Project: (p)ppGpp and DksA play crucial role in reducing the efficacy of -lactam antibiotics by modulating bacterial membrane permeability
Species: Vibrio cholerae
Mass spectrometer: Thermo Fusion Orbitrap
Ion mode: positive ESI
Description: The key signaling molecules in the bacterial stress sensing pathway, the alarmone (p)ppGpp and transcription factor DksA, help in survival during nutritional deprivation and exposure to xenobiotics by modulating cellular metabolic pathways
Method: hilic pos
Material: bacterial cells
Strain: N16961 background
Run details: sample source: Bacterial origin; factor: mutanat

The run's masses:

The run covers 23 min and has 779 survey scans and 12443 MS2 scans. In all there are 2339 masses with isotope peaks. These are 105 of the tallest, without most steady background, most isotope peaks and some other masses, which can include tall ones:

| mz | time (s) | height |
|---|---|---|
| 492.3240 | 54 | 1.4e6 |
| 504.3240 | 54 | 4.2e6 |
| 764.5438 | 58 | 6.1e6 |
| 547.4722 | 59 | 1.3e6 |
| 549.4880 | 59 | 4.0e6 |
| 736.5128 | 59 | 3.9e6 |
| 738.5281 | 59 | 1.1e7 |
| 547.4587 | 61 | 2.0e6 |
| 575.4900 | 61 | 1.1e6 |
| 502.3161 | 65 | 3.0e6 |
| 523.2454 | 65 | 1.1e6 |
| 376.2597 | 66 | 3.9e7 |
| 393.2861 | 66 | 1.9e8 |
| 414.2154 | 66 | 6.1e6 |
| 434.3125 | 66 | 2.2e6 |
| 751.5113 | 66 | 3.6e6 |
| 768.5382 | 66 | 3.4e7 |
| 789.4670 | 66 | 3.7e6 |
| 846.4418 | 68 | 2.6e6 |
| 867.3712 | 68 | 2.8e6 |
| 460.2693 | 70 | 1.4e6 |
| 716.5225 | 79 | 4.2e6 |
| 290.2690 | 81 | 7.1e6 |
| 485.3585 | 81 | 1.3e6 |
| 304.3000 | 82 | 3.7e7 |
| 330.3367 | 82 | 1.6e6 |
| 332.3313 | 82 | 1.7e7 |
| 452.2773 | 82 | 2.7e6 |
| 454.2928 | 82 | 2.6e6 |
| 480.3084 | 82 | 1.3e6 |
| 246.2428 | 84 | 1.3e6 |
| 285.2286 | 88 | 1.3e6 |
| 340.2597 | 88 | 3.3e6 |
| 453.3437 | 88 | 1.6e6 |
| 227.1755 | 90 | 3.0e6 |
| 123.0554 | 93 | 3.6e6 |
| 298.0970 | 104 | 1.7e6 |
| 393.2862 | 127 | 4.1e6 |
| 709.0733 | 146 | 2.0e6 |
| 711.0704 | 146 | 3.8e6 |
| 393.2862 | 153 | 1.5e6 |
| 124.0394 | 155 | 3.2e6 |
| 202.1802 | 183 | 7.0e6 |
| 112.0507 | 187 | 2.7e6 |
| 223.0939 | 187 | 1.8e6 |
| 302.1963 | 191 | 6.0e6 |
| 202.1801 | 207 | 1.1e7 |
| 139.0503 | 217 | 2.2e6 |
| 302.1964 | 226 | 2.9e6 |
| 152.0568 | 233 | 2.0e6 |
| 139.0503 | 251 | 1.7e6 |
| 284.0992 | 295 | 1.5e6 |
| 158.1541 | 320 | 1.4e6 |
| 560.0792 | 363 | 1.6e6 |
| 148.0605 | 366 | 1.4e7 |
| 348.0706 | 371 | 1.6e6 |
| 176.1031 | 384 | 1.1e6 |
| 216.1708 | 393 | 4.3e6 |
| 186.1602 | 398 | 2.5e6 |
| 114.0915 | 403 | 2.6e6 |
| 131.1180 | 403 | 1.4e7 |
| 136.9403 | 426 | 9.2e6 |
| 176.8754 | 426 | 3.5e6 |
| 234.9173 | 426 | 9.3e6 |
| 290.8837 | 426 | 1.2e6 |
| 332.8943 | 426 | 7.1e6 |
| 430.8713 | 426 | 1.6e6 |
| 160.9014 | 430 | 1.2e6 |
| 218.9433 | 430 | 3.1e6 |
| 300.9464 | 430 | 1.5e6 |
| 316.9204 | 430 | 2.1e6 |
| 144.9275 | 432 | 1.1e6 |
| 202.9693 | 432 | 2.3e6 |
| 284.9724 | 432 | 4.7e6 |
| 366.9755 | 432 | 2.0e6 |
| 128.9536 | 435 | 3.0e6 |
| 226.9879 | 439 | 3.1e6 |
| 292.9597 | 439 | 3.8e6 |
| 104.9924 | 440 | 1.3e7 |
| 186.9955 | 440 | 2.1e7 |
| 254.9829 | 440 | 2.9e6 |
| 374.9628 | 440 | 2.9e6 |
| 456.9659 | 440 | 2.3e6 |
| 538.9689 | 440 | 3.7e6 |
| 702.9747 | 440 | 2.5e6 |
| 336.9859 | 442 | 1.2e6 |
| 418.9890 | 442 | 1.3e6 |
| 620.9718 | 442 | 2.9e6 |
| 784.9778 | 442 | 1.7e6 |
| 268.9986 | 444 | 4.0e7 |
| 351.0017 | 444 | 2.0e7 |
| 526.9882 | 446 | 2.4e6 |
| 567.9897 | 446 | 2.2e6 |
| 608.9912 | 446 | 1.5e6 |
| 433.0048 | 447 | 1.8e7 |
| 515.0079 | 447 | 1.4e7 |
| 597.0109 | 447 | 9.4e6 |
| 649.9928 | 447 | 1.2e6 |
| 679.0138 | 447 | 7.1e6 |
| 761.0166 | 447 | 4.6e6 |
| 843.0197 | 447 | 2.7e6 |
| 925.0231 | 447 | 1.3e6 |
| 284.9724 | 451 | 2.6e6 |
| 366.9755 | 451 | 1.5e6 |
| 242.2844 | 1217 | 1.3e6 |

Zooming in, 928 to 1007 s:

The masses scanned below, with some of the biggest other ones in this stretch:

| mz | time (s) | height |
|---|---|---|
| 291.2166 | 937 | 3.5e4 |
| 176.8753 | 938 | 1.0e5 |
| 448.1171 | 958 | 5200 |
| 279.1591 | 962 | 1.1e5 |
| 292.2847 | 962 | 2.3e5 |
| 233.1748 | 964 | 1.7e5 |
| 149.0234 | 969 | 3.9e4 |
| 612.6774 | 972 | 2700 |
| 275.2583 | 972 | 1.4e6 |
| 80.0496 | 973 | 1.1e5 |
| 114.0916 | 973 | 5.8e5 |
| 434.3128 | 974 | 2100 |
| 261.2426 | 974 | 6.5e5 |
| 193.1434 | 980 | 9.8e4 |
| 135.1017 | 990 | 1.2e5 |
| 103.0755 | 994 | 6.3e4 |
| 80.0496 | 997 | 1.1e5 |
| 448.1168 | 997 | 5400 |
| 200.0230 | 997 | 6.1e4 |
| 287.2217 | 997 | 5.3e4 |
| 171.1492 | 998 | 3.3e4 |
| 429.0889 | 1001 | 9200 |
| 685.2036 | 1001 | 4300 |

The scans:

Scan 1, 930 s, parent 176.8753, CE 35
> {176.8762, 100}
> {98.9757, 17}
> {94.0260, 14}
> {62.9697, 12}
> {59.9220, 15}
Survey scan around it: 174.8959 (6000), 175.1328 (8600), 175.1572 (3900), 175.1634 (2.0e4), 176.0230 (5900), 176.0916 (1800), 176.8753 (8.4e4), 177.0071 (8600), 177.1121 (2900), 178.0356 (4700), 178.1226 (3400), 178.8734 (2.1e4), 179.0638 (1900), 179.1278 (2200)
Reads as inorganic or metal-containing ion.

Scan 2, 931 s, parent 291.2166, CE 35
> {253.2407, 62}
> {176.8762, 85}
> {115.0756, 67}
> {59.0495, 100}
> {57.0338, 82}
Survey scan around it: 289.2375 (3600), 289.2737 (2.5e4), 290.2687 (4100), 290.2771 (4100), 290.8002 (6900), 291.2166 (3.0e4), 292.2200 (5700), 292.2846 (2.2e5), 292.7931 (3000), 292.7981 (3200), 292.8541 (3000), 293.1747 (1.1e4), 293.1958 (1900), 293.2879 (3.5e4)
Best ion formula, uncertain: C15H31O5+.
Chance of each structure for C15H30O5 [M+H]+: 2-[2-[2-(2-prop-2-enoxypropoxy)propoxy]propoxy]propan-1-ol, C=CCOC(C)COC(C)COC(C)COC(C)CO: 0.07 | CCCOCC(C)OCC(C)OCC(C)OC(=O)CC: 0.04 | 2-[2-[2-(2-prop-1-enoxypropoxy)propoxy]propoxy]propan-1-ol, CC=COC(C)COC(C)COC(C)COC(C)CO (in silico): 0.04 | 2-[2-(2-propoxypropoxy)propoxy]propyl propanoate, CCCOC(C)COC(C)COC(C)COC(=O)CC: 0.03 | not listed: 0.82
Annotated peaks: 115.0756 C6H11O2+ | 59.0495 C3H7O+ | 57.0338 C3H5O+

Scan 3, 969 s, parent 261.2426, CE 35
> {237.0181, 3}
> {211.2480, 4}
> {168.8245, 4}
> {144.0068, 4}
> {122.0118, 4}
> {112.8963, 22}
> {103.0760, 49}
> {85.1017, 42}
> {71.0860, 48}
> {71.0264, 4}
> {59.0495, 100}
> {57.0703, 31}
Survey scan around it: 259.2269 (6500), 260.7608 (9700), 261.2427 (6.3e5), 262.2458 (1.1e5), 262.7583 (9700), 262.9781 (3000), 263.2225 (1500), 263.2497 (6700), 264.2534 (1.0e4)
C15H33O3+; most likely C15H32O3 as [M+H]+. No structure assigned.
Chance of each structure for C15H32O3 [M+H]+: 1-[2-(2-methoxyethoxy)ethoxy]decane, CCCCCCCCCCOCCOCCOC: 0.45 | not listed: 0.55
Annotated peaks: 103.0760 C5H11O2+ | 85.1017 C6H13+ | 71.0860 C5H11+ | 59.0495 C3H7O+ | 57.0703 C4H9+

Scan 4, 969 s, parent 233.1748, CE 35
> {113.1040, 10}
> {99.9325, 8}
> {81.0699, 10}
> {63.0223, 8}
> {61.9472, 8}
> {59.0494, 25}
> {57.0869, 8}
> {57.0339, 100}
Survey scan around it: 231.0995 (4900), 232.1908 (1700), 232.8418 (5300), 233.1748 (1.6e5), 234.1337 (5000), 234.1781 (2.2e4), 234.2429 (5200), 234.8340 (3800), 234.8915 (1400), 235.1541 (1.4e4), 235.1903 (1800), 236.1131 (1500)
The ion is C12H25O4+.
Chance of each structure: C=CCOCC(C)OCC(C)OCC(C)O as [M+H]+: 0.05 | Tetrapropylene glycol, CC(O)COC(C)COC(C)COC(C)CO as [M+H-H2O]+: 0.05 | not listed: 0.90
Annotated peaks: 81.0699 C6H9+ | 63.0223 C5H3+ | 59.0494 C3H7O+ | 57.0339 C3H5O+

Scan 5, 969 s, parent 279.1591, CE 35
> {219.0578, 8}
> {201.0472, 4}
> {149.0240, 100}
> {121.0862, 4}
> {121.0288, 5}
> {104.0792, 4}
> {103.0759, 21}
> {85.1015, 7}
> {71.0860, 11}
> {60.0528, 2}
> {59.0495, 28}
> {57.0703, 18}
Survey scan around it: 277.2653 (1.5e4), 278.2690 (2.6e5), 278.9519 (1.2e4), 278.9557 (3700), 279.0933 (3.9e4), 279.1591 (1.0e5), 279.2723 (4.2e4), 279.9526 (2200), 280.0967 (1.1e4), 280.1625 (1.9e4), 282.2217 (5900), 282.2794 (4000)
Level 4: C16H22O4 | [M+H]+.
Annotated peaks: 149.0240 C8H5O3+ | 121.0862 C5H13O3+ | 121.0288 C7H5O2+ | 103.0759 C5H11O2+ | 85.1015 C6H13+ | 71.0860 C5H11+ | 59.0495 C3H7O+ | 57.0703 C4H9+

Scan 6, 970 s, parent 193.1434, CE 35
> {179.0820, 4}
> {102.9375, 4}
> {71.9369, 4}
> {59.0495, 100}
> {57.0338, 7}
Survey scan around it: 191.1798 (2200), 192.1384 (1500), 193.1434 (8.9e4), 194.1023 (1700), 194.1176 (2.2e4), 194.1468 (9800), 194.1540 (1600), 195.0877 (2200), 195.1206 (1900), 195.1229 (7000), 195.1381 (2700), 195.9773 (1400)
The ion is C9H21O4+.
Annotated peaks: 59.0495 C3H7O+ | 57.0338 C3H5O+

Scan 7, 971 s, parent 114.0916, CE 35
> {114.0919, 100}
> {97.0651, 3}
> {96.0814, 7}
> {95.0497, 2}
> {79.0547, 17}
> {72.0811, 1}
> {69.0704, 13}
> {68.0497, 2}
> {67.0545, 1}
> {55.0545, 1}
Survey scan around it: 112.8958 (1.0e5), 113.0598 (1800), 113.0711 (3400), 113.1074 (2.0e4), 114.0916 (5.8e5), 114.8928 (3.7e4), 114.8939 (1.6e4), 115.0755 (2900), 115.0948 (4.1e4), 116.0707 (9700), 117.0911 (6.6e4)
The ion is C6H12NO+.
Annotated peaks: 114.0919 C6H12NO+ (precursor) | 97.0651 C6H9O+ (NH3 lost) | 96.0814 C6H10N+ (H2O lost) | 79.0547 C6H7+ (H2O + NH3 lost) | 72.0811 C4H10N+ (C2H2O lost) | 69.0704 C5H9+ (CH3NO lost) | 68.0497 C4H6N+ (C2H6O lost) | 67.0545 C5H7+ (CH5NO lost) | 55.0545 C4H7+ (C2H5NO lost)

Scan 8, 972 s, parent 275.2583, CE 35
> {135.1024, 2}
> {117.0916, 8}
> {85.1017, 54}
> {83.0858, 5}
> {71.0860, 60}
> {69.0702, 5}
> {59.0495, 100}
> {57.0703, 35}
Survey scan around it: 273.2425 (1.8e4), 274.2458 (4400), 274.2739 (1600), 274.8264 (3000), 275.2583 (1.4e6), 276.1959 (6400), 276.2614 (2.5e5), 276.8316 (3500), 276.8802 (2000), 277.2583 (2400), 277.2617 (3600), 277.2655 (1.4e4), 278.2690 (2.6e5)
C16H35O3+; most likely C16H34O3 as [M+H]+. No structure assigned.
Chance of each structure for C16H34O3 [M+H]+: 1-(1-decoxypropan-2-yloxy)propan-2-ol, CCCCCCCCCCOCC(C)OCC(C)O: 0.11 | CC(C)CCCC(C)CCOCC(C)OCC(C)O (in silico): 0.08 | not listed: 0.81
Annotated peaks: 117.0916 C6H13O2+ | 85.1017 C6H13+ | 83.0858 C6H11+ | 71.0860 C5H11+ | 69.0702 C5H9+ | 59.0495 C3H7O+ | 57.0703 C4H9+

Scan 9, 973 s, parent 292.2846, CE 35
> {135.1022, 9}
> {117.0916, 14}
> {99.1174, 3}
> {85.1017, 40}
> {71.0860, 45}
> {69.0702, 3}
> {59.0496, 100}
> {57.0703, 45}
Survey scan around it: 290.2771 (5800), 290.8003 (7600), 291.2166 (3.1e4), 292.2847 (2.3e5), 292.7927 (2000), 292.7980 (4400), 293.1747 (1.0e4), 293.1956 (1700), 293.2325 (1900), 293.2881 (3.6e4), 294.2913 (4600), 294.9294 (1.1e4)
C16H38NO3+; most likely C16H34O3 as [M+NH4]+. No structure assigned.
Annotated peaks: 135.1022 C6H15O3+ | 117.0916 C6H13O2+ | 85.1017 C6H13+ | 71.0860 C5H11+ | 59.0496 C3H7O+ | 57.0703 C4H9+

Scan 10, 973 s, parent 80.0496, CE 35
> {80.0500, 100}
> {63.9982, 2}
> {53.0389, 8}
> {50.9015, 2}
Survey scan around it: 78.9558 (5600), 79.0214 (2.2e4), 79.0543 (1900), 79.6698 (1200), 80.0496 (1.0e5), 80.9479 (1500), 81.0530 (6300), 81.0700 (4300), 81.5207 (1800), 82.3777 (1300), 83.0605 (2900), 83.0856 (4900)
The ion is C5H6N+.
Annotated peaks: 80.0500 C5H6N+ (precursor) | 53.0389 C4H5+ (HCN lost)

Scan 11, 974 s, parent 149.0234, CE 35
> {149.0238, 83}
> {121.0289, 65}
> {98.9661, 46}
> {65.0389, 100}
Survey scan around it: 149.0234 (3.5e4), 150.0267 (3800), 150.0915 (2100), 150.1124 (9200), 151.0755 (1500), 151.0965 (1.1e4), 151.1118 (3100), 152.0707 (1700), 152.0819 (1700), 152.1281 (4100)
The ion is C8H5O3+.
Annotated peaks: 149.0238 C8H5O3+ (precursor) | 121.0289 C7H5O2+ (CO lost) | 65.0389 C5H5+ (C3O3 lost)

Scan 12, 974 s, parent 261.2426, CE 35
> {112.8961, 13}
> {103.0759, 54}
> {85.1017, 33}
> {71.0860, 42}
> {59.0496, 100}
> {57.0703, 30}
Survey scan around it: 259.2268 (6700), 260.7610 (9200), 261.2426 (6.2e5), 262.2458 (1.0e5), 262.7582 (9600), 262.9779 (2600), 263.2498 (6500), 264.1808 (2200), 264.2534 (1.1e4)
C15H33O3+; most likely C15H32O3 as [M+H]+. No structure assigned. Likely class: Organooxygen compounds.
Chance of each structure for C15H32O3 [M+H]+: 1-[2-(2-methoxyethoxy)ethoxy]decane, CCCCCCCCCCOCCOCCOC: 0.45 | not listed: 0.55
Annotated peaks: 103.0759 C5H11O2+ | 85.1017 C6H13+ | 71.0860 C5H11+ | 59.0496 C3H7O+ | 57.0703 C4H9+

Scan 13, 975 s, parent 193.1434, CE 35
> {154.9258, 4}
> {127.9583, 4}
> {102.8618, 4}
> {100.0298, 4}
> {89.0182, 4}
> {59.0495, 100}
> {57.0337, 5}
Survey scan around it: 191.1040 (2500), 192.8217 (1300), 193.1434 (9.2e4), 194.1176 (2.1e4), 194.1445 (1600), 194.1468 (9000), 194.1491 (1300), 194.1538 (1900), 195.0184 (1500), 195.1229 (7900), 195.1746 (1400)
The ion is C9H21O4+.
Chance of each structure for C9H20O4 [M+H]+: 2-[2-(2-hydroxypropoxy)propoxy]propan-1-ol, CC(O)COC(C)COC(C)CO: 0.26 | CC(CO)OCCCOCCCO (in silico): 0.04 | CCOCCC(OCC)OCCO (in silico): 0.03 | not listed: 0.67
Annotated peaks: 59.0495 C3H7O+ | 57.0337 C3H5O+

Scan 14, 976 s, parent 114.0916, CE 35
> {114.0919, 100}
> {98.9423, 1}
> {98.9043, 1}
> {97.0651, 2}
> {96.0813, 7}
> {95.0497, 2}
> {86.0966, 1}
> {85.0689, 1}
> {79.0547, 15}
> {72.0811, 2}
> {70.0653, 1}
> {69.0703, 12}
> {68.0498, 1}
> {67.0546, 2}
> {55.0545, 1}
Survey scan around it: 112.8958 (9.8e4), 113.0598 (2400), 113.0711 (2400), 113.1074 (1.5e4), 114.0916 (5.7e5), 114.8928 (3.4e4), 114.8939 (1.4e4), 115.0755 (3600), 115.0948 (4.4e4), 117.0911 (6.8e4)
The ion is C6H12NO+.
Annotated peaks: 114.0919 C6H12NO+ (precursor) | 97.0651 C6H9O+ (NH3 lost) | 96.0813 C6H10N+ (H2O lost) | 86.0966 C5H12N+ (CO lost) | 79.0547 C6H7+ (H2O + NH3 lost) | 72.0811 C4H10N+ (C2H2O lost) | 70.0653 C4H8N+ (C2H4O lost) | 69.0703 C5H9+ (CH3NO lost) | 68.0498 C4H6N+ (C2H6O lost) | 67.0546 C5H7+ (CH5NO lost) | 55.0545 C4H7+ (C2H5NO lost)

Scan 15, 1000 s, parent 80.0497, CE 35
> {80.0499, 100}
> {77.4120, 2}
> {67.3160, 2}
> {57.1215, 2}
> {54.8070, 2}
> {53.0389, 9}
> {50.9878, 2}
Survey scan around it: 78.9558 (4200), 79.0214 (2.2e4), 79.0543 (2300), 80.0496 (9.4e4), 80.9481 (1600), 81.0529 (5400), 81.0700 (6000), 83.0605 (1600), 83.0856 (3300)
The ion is C5H6N+. This scan alone may not settle the call.

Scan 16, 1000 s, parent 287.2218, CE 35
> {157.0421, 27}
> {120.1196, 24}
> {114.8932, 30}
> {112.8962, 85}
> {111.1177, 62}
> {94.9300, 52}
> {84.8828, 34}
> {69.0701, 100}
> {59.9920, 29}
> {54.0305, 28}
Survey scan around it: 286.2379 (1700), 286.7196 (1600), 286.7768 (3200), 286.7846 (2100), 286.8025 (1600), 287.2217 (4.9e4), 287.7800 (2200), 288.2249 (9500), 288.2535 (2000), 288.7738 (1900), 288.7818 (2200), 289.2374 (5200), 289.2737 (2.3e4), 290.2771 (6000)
The ion is C16H31O4+. This scan alone may not settle the call. Much of the strong signal is not assigned to this ion.

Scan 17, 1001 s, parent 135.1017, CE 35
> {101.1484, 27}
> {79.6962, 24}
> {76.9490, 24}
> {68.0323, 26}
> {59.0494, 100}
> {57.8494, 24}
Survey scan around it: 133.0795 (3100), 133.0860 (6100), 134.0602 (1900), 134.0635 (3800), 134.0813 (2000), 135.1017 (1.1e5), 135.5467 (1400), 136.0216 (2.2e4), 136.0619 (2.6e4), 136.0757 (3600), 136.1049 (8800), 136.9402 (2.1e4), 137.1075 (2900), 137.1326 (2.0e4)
C6H15O3+; most likely C6H14O3 as [M+H]+. No structure assigned. Much of the strong signal is not assigned to this ion.

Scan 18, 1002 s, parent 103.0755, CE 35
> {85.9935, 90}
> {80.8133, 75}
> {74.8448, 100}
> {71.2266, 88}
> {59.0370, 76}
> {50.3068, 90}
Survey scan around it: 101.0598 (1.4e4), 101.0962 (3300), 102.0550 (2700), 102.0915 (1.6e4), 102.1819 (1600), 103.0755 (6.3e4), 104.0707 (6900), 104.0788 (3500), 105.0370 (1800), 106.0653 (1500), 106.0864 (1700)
The ion is C5H11O2+. This scan alone may not settle the call. Much of the strong signal is not assigned to this ion.

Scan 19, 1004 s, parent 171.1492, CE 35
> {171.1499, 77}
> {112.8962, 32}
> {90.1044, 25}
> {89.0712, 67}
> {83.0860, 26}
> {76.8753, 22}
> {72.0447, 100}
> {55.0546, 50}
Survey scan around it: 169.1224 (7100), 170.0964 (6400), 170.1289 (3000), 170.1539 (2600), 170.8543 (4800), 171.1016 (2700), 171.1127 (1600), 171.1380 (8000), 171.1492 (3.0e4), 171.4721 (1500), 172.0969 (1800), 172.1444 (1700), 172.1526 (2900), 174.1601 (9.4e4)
[M+H]+ of C9H18N2O; best candidate, uncertain: 3-Cyclohexyl-1,1-dimethylurea, CN(C)C(=O)NC1CCCCC1.
Chance of each structure for C9H18N2O [M+H]+: 3-Cyclohexyl-1,1-dimethylurea, CN(C)C(=O)NC1CCCCC1: 0.59 | N,N,4,4,6-pentamethyl-5,6-dihydro-1,3-oxazin-2-amine, CC1CC(C)(C)N=C(N(C)C)O1: 0.05 | not listed: 0.36
Annotated peaks: 171.1499 C9H19N2O+ (precursor) | 89.0712 C3H9N2O+ (C6H10 lost) | 83.0860 C6H11+ (C3H8N2O lost) | 72.0447 C3H6NO+ (C6H13N lost) | 55.0546 C4H7+

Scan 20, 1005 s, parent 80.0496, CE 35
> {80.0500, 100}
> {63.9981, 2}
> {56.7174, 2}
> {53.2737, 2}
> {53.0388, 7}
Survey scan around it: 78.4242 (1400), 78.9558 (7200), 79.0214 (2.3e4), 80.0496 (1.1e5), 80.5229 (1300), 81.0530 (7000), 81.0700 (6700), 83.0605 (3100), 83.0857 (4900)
The ion is C5H6N+.
Annotated peaks: 80.0500 C5H6N+ (precursor) | 53.0388 C4H5+ (HCN lost)

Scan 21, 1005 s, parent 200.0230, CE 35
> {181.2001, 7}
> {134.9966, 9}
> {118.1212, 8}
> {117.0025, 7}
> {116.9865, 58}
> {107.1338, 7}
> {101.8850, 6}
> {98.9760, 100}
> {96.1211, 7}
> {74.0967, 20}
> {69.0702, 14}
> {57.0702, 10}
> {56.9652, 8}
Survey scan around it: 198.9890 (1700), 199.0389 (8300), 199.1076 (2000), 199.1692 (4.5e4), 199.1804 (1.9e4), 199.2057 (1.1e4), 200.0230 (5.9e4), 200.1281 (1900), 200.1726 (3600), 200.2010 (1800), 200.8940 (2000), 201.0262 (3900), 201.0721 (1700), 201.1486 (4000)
Reads as inorganic or metal-containing ion.

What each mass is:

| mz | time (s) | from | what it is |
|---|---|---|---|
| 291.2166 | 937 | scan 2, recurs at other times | tentatively C15H31O5+ (perhaps background, or a peak's tail) |
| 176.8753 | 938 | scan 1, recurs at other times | probably an inorganic or metal-containing ion (perhaps background, or a peak's tail) |
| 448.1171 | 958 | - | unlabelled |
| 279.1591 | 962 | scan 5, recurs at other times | probably C16H22O4 [M+H]+ (perhaps background, or a peak's tail) |
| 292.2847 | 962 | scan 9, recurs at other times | probably C16H34O3 [M+NH4]+ (perhaps background, or a peak's tail) |
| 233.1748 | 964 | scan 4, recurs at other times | C12H25O4+ (perhaps background, or a peak's tail) |
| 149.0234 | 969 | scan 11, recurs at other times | C8H5O3+ (perhaps background, or a peak's tail) |
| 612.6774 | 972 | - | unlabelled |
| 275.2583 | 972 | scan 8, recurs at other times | probably C16H34O3 [M+H]+ (perhaps background, or a peak's tail) |
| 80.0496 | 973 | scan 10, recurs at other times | C5H6N+ (perhaps background, or a peak's tail) |
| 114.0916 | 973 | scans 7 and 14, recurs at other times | C6H12NO+ (perhaps background, or a peak's tail) |
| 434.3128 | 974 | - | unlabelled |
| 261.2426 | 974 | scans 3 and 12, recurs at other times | probably C15H32O3 [M+H]+ (perhaps background, or a peak's tail) |
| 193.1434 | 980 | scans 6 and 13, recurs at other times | C9H21O4+ (perhaps background, or a peak's tail) |
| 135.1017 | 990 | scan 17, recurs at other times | probably C6H14O3 [M+H]+ (the spectrum may be mixed) (perhaps background, or a peak's tail) |
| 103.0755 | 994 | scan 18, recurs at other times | probably C5H11O2+ (the spectrum may be mixed) (perhaps background, or a peak's tail) |
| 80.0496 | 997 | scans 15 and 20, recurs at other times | probably C5H6N+ (perhaps background, or a peak's tail) |
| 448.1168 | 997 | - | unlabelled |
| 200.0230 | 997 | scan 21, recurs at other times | probably an inorganic or metal-containing ion (perhaps background, or a peak's tail) |
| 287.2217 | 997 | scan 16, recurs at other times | probably C16H31O4+ (the spectrum may be mixed) (perhaps background, or a peak's tail) |
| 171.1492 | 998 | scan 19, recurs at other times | tentatively 3-Cyclohexyl-1,1-dimethylurea, C9H18N2O [M+H]+ (perhaps background, or a peak's tail) |
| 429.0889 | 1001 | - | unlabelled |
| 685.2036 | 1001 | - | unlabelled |